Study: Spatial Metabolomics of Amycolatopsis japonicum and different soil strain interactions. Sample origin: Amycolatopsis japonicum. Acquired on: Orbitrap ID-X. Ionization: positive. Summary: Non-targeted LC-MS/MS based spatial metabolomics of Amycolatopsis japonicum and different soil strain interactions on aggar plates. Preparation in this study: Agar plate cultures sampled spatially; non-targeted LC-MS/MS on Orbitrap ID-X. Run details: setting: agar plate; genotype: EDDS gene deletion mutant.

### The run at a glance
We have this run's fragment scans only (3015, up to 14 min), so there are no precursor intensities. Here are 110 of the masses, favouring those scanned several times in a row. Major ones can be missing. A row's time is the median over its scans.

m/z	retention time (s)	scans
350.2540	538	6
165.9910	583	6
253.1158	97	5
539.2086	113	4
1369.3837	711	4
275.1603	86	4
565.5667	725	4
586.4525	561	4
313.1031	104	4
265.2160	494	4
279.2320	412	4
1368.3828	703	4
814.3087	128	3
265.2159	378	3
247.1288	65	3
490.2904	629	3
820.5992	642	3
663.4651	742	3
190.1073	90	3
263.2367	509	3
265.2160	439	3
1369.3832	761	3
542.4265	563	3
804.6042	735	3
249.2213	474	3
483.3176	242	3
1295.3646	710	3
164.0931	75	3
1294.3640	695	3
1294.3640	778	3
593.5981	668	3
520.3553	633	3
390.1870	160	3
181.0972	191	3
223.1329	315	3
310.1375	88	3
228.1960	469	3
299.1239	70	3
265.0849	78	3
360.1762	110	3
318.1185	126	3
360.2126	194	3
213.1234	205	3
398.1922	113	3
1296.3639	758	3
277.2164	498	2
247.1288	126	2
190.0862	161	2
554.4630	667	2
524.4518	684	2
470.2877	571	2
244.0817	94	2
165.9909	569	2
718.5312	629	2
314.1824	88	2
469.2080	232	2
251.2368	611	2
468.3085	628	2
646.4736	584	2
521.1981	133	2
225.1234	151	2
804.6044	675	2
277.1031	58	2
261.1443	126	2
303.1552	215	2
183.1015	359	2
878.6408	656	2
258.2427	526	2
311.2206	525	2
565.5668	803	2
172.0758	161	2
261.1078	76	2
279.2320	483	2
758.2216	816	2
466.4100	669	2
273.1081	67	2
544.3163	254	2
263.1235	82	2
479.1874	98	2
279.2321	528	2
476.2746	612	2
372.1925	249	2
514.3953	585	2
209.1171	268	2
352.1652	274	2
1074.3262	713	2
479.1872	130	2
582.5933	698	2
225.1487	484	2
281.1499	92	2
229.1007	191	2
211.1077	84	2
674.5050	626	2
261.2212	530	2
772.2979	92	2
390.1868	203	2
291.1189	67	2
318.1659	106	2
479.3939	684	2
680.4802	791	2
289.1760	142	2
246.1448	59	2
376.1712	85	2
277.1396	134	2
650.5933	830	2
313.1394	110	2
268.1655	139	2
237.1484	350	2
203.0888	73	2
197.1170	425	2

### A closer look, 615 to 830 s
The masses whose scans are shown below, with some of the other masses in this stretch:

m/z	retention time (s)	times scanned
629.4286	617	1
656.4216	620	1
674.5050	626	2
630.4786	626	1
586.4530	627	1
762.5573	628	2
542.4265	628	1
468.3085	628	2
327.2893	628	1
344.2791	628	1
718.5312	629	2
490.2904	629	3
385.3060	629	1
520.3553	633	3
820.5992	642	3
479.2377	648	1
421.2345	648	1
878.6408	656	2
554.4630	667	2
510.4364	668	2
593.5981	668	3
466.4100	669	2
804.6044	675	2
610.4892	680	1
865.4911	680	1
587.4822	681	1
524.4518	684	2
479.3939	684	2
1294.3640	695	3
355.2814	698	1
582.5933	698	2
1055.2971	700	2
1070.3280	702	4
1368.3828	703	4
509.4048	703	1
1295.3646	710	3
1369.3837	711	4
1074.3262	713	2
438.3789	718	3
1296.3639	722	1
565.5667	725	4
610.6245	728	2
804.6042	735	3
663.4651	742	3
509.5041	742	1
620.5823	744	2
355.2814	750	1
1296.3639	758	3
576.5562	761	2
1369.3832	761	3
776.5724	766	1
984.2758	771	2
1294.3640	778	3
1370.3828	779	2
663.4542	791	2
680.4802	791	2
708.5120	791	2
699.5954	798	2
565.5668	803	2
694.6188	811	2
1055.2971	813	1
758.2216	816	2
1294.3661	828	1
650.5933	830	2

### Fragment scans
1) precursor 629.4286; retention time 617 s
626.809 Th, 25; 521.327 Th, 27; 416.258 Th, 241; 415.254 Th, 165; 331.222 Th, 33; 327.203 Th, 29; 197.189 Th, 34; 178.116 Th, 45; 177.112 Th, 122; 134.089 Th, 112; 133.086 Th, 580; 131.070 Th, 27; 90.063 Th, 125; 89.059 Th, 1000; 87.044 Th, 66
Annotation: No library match. No formula scored well. Low-mass fragments fit 133.086 C6H13O3+, 89.059 C4H9O2+, 87.044 C4H7O2+.

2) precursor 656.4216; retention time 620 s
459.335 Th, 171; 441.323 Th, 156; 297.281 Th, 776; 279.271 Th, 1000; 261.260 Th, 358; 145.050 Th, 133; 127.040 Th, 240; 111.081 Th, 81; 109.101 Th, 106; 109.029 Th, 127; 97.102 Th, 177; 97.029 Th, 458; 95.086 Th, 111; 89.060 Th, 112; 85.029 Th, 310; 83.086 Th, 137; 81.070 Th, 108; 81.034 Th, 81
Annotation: Ion C31H62NO13+, likely [M+NH4]+ of C31H58O13; structure open.

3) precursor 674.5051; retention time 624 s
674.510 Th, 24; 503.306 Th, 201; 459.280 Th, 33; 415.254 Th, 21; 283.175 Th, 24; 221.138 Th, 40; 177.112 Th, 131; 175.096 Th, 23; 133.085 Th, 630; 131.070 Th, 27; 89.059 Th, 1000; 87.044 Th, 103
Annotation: Ion C33H72NO12+, likely [M+NH4]+ of C33H68O12; structure open. Confidence 0.95. Class: Organooxygen compounds.
Candidates for C33H68O12 [M+NH4]+, with the chance of each:
  CCCCCCCCCCCOCCOCCOCCOCCOCCOCCOCCOCCOCCOCCOCCO: 0.26
  CCCCCCCCCC(C)OCCOCCOCCOCCOCCOCCOCCOCCOCCOCCOCCO (in silico): 0.04
  something else: 0.70
Fragment ions:
  m/z 674.510 precursor
  m/z 503.306 C22H47O12+ (C11H25N lost)
  m/z 221.138 C10H21O5+
  m/z 177.112 C8H17O4+
  m/z 133.085 C6H13O3+
  m/z 89.059 C4H9O2+
  m/z 87.044 C4H7O2+

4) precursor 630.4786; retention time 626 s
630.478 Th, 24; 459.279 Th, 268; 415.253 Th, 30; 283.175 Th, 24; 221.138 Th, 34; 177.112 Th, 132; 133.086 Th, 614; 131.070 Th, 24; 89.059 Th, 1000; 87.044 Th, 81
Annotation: Ion C31H68NO11+, likely [M+NH4]+ of C31H64O11; structure open. Confidence 0.80.
Candidates for C31H64O11 [M+NH4]+, with the chance of each:
  CCCCCCCCCCCOCCOCCOCCOCCOCCOCCOCCOCCOCCOCCO: 0.35
  CCCCCC(CCCCC)OCCOCCOCCOCCOCCOCCOCCOCCOCCOCCO: 0.07
  something else: 0.58
Fragment ions:
  m/z 630.478 precursor
  m/z 459.279 C20H43O11+ (C11H25N lost)
  m/z 177.112 C8H17O4+
  m/z 133.086 C6H13O3+
  m/z 89.059 C4H9O2+
  m/z 87.044 C4H7O2+

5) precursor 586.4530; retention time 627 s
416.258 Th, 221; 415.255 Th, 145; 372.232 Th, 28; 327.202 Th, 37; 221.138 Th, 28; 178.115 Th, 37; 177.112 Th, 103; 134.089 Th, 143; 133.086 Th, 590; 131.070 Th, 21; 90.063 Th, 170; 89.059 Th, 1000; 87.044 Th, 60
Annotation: Ion C29H64NO10+, likely [M+NH4]+ of C29H60O10; structure open. Confidence 0.94. Class: Organooxygen compounds.
Candidates for C29H60O10 [M+NH4]+, with the chance of each:
  CCCCCCCCCCCOCCOCCOCCOCCOCCOCCOCCOCCOCCO: 0.17
  CCCCCCCCCC(C)OCCOCCOCCOCCOCCOCCOCCOCCOCCO (in silico): 0.05
  something else: 0.78
Fragment ions:
  m/z 415.255 C18H39O10+ (C11H25N lost)
  m/z 177.112 C8H17O4+
  m/z 133.086 C6H13O3+
  m/z 89.059 C4H9O2+
  m/z 87.044 C4H7O2+

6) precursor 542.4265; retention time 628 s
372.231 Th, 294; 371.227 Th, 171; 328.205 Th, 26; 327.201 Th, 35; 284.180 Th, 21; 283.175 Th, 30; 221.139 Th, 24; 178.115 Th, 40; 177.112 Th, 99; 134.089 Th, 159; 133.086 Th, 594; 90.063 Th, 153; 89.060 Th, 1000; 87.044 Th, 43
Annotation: Ion C27H60NO9+, likely [M+NH4]+ of C27H56O9; structure open. Confidence 0.96. Class: Organooxygen compounds.
Candidates for C27H56O9 [M+NH4]+, with the chance of each:
  CCCCCCCCCCCOCCOCCOCCOCCOCCOCCOCCOCCO: 0.18
  CCCCCCCCCC(C)OCCOCCOCCOCCOCCOCCOCCOCCO (in silico): 0.10
  CCCCCCCCC(CC)OCCOCCOCCOCCOCCOCCOCCOCCO (in silico): 0.04
  something else: 0.68
Fragment ions:
  m/z 371.227 C16H35O9+ (C11H25N lost)
  m/z 177.112 C8H17O4+
  m/z 133.086 C6H13O3+
  m/z 89.060 C4H9O2+
  m/z 87.044 C4H7O2+

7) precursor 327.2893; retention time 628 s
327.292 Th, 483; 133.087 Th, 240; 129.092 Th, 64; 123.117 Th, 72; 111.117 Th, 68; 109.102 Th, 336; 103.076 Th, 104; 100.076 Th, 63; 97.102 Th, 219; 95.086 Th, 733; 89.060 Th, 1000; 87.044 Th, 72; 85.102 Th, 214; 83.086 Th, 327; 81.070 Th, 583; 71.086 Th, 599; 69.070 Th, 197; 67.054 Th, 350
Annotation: Ion formula C20H39O3+; adduct and structure open. May be an in-source fragment. Confidence 1.00.
Fragment ions:
  m/z 327.292 precursor
  m/z 123.117 C9H15+
  m/z 111.117 C8H15+
  m/z 109.102 C8H13+
  m/z 103.076 C5H11O2+
  m/z 97.102 C7H13+
  m/z 95.086 C7H11+
  m/z 87.044 C4H7O2+
  m/z 85.102 C6H13+
  m/z 83.086 C6H11+
  m/z 81.070 C6H9+
  m/z 71.086 C5H11+
  m/z 69.070 C5H9+
  m/z 67.054 C5H7+

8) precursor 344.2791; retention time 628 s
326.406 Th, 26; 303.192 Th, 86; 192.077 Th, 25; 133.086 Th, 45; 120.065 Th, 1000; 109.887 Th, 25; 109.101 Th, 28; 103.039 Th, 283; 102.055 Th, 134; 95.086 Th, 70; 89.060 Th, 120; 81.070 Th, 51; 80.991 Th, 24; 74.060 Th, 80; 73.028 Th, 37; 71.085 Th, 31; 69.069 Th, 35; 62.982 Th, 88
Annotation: Ion formula C19H38NO4+; adduct and structure open. Confidence 0.97. Class: Carboxylic acids and derivatives.
Fragment ions:
  m/z 120.065 C4H10NO3+
  m/z 103.039 C4H7O3+
  m/z 102.055 C4H8NO2+
  m/z 95.086 C7H11+
  m/z 81.070 C6H9+
  m/z 74.060 C3H8NO+

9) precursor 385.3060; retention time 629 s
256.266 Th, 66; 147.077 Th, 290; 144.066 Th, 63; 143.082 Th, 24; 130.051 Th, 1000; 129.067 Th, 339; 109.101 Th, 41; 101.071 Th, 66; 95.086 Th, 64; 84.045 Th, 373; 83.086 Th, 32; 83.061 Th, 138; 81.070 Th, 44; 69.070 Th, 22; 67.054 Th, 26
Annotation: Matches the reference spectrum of Gln-C16:0. Formula C21H40N2O4, ion [M+H]+, structure CCCCCCCCCCCCCCCC(=O)NC(CCC(N)=O)C(=O)O. The spectrum does not place double bonds or branches.
Fragment ions:
  m/z 130.051 C5H8NO3+
  m/z 129.067 C5H9N2O2+
  m/z 109.101 C8H13+
  m/z 101.071 C4H9N2O+
  m/z 95.086 C7H11+
  m/z 84.045 C4H6NO+
  m/z 83.086 C6H11+
  m/z 83.061 C4H7N2+
  m/z 81.070 C6H9+

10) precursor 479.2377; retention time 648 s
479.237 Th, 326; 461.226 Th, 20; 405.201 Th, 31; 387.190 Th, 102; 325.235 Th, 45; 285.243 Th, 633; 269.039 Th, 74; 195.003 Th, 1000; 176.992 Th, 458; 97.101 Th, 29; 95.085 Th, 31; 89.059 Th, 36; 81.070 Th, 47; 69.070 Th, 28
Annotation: Tentatively the lipid LPG 14:0 (C20H41O9P, [M+Na]+). Confidence 0.58.
Fragment ions:
  m/z 479.237 precursor
  m/z 387.190 C17H33NaO6P+ (C3H8O3 lost)
  m/z 325.235 C17H34NaO4+ (C3H7O5P lost)
  m/z 285.243 C17H33O3+ (C3H8NaO6P lost)
  m/z 269.039 C6H15NaO8P+
  m/z 195.003 C3H9NaO6P+
  m/z 176.992 C3H7NaO5P+
  m/z 81.070 C6H9+

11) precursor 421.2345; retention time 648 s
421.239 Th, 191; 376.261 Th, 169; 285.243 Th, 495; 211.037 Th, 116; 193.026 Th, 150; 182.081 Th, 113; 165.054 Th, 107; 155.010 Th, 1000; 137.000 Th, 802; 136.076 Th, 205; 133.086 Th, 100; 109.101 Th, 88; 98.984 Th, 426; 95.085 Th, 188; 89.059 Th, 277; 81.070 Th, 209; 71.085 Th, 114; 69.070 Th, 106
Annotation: Likely the lipid LPG 14:0 (C20H41O9P, [M+H-2H2O]+). Confidence 0.72.
Fragment ions:
  m/z 211.037 C6H12O6P+
  m/z 193.026 C6H10O5P+
  m/z 165.054 C9H9O3+
  m/z 155.010 C3H8O5P+
  m/z 137.000 C3H6O4P+
  m/z 133.086 C6H13O3+
  m/z 109.101 C8H13+
  m/z 98.984 H4O4P+
  m/z 95.085 C7H11+
  m/z 89.059 C4H9O2+
  m/z 81.070 C6H9+
  m/z 71.085 C5H11+
  m/z 69.070 C5H9+

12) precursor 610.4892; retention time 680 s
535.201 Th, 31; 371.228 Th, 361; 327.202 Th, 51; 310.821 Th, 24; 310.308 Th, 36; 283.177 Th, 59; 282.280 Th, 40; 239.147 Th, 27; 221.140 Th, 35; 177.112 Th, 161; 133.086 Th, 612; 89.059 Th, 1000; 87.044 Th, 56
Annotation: Best ion formula, uncertain: C32H68NO9+. Confidence 0.58.
Fragment ions:
  m/z 371.228 C16H35O9+
  m/z 87.044 C4H7O2+

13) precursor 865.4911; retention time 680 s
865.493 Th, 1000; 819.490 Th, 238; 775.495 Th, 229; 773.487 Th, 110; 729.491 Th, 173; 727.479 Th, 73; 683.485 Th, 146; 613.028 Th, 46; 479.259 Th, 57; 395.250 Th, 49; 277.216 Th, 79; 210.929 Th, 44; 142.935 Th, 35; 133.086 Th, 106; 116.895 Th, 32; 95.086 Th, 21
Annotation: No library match. No formula scored well. Low-mass fragments fit 133.086 C6H13O3+, 95.086 C7H11+.

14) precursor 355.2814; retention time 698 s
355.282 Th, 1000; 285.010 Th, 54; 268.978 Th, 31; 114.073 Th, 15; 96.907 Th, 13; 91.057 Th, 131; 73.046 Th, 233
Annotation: Reads as siloxane background ion. Confidence 0.95.

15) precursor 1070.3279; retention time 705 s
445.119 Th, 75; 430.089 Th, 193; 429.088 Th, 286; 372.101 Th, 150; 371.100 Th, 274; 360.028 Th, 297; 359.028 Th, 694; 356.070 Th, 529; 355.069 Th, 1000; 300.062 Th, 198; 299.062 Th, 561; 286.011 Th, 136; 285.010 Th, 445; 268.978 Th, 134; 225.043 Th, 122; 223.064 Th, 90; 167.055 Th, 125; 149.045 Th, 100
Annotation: Reads as siloxane background ion. Confidence 0.95.

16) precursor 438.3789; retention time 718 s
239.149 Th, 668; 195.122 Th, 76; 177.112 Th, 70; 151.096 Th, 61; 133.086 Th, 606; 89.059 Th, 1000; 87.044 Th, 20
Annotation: Ion C23H52NO6+, likely [M+NH4]+ of C23H48O6; structure open. Confidence 0.90. Class: Organooxygen compounds.
Candidates for C23H48O6 [M+NH4]+, with the chance of each:
  2-[2-[2-[2-(2-tridecoxyethoxy)ethoxy]ethoxy]ethoxy]ethanol, CCCCCCCCCCCCCOCCOCCOCCOCCOCCO: 0.13
  CCCCCCCCCCCC(C)OCCOCCOCCOCCOCCO (in silico): 0.08
  CCCCCCCC(CCCCC)OCCOCCOCCOCCOCCO: 0.03
  something else: 0.76
Fragment ions:
  m/z 239.149 C10H23O6+ (C13H29N lost)
  m/z 195.122 C8H19O5+
  m/z 151.096 C6H15O4+

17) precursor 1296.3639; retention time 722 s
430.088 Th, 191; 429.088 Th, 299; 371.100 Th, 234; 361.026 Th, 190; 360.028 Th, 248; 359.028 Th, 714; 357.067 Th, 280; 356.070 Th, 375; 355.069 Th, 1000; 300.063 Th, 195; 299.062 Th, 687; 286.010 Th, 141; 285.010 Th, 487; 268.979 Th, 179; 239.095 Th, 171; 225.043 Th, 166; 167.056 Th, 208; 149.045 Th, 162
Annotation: Reads as siloxane background ion. Confidence 0.95.

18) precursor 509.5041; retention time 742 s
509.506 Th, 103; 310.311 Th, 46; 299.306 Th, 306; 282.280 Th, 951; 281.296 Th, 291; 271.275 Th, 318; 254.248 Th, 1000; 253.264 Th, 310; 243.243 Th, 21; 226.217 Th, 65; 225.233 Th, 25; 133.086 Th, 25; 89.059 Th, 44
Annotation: Ion C32H65N2O2+, likely [M+H]+ of C32H64N2O2; structure open. Confidence 0.93.
Candidates for C32H64N2O2 [M+H]+, with the chance of each:
  N-[2-(tetradecanoylamino)ethyl]hexadecanamide, CCCCCCCCCCCCCCCC(=O)NCCNC(=O)CCCCCCCCCCCCC: 0.50
  something else: 0.50
Fragment ions:
  m/z 509.506 precursor
  m/z 310.311 C20H40NO+ (C12H25NO lost)
  m/z 282.280 C18H36NO+
  m/z 271.275 C16H35N2O+
  m/z 254.248 C16H32NO+
  m/z 253.264 C16H33N2+
  m/z 226.217 C14H28NO+

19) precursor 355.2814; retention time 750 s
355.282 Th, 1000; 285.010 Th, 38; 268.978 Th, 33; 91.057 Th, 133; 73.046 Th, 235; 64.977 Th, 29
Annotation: Reads as siloxane background ion. Confidence 0.95.

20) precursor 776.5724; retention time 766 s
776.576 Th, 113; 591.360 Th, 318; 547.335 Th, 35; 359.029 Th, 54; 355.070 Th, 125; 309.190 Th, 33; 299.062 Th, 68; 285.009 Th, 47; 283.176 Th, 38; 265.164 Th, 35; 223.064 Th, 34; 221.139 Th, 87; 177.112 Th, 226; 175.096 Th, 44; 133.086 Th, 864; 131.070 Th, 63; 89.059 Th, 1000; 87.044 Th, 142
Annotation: Best ion formula, uncertain: C38H82NO14+. Confidence 0.50. Class: Organooxygen compounds.
Candidates for C38H78O14 [M+NH4]+, with the chance of each:
  CCCCCCCCCCCCOCCOCCOCCOCCOCCOCCOCCOCCOCCOCCOCCOCCOCCO: 0.42
  something else: 0.58
Fragment ions:
  m/z 776.576 precursor
  m/z 177.112 C8H17O4+
  m/z 175.096 C8H15O4+
  m/z 133.086 C6H13O3+
  m/z 131.070 C6H11O3+
  m/z 89.059 C4H9O2+
  m/z 87.044 C4H7O2+

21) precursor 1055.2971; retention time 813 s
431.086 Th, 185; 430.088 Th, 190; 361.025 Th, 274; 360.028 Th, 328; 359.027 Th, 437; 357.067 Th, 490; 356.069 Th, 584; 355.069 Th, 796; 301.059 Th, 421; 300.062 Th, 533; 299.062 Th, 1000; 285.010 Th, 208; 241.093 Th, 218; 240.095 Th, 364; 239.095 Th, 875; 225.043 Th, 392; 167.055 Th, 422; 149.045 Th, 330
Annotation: Reads as siloxane background ion. Confidence 0.95.

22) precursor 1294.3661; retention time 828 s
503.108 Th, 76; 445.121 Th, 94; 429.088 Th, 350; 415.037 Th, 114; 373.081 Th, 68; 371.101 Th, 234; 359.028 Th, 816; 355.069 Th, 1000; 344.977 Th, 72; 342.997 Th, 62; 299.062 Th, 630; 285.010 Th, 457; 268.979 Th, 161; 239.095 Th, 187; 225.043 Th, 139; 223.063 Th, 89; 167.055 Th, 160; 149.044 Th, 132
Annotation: Reads as siloxane background ion. Confidence 0.95.

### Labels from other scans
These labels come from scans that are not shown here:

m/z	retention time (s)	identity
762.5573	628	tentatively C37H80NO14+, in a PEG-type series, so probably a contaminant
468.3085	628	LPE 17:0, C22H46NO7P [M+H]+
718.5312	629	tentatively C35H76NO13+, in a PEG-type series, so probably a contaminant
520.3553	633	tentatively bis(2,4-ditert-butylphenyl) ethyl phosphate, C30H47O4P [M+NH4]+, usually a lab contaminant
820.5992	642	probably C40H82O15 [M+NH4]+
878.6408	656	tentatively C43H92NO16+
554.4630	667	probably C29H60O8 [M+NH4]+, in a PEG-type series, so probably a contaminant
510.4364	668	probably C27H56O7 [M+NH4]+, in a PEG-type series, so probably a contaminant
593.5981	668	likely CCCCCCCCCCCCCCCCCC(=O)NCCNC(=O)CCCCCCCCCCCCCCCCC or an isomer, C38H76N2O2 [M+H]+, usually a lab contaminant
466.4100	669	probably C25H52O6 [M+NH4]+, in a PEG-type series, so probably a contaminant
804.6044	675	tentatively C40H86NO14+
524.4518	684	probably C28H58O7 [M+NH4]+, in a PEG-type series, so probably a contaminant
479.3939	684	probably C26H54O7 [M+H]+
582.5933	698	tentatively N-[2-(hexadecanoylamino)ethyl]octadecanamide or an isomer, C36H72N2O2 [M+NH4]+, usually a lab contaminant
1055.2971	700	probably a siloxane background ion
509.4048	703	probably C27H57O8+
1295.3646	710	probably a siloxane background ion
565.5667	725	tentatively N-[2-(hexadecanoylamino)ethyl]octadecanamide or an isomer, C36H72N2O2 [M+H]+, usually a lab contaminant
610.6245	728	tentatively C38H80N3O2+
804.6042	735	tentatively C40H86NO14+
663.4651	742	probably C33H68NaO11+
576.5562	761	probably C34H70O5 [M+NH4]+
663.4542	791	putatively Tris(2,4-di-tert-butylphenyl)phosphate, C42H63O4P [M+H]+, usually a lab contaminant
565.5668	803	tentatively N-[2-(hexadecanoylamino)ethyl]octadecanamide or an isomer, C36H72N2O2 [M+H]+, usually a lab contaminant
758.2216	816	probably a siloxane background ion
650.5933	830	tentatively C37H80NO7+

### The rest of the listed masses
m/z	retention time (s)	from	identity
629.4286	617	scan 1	no label
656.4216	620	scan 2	probably C31H58O13 [M+NH4]+
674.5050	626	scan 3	probably C33H68O12 [M+NH4]+, in a PEG-type series, so probably a contaminant
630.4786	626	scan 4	probably C31H64O11 [M+NH4]+, in a PEG-type series, so probably a contaminant
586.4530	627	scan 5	probably C29H60O10 [M+NH4]+, in a PEG-type series, so probably a contaminant
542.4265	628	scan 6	probably C27H56O9 [M+NH4]+, in a PEG-type series, so probably a contaminant
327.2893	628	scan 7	C20H39O3+
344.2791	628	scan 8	C19H38NO4+
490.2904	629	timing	probably [M+Na]+ of the molecule that gives 468.3085 (LPE 17:0)
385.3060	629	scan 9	putatively Gln-C16:0 or an isomer, C21H40N2O4 [M+H]+
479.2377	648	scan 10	tentatively LPG 14:0, C20H41O9P [M+Na]+
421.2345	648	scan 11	likely LPG 14:0, C20H41O9P [M+H-2H2O]+
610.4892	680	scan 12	tentatively C32H68NO9+
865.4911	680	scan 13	no label
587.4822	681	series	likely an ethoxylated polymer, one of a series with steps of C2H4O
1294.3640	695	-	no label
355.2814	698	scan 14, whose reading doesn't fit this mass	no label
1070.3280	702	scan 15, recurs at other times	probably a siloxane background ion (perhaps background, or a peak's tail)
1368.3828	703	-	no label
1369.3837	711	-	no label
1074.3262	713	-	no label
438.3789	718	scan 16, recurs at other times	probably C23H48O6 [M+NH4]+ (perhaps background, or a peak's tail)
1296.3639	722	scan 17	probably a siloxane background ion
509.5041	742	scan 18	probably C32H64N2O2 [M+H]+
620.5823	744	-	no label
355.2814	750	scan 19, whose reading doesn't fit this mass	no label
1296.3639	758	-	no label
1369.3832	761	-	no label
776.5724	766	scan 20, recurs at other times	tentatively C38H82NO14+ (perhaps background, or a peak's tail)
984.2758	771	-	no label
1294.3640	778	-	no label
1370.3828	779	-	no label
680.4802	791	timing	probably [M+NH4]+ of the molecule that gives 663.4542 (putatively Tris(2,4-di-tert-butylphenyl)phosphate), usually a lab contaminant
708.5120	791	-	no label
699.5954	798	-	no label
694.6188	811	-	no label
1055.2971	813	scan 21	probably a siloxane background ion
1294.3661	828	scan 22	probably a siloxane background ion

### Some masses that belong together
- At 628 s, 2 masses probably come from one molecule, LPE 17:0 (C22H46NO7P): 468.3085 [M+H]+ and 490.2904 [M+Na]+.
- At 791 s, 2 masses probably come from one molecule, putatively Tris(2,4-di-tert-butylphenyl)phosphate (C42H63O4P), usually a lab contaminant: 663.4542 [M+H]+ and 680.4802 [M+NH4]+.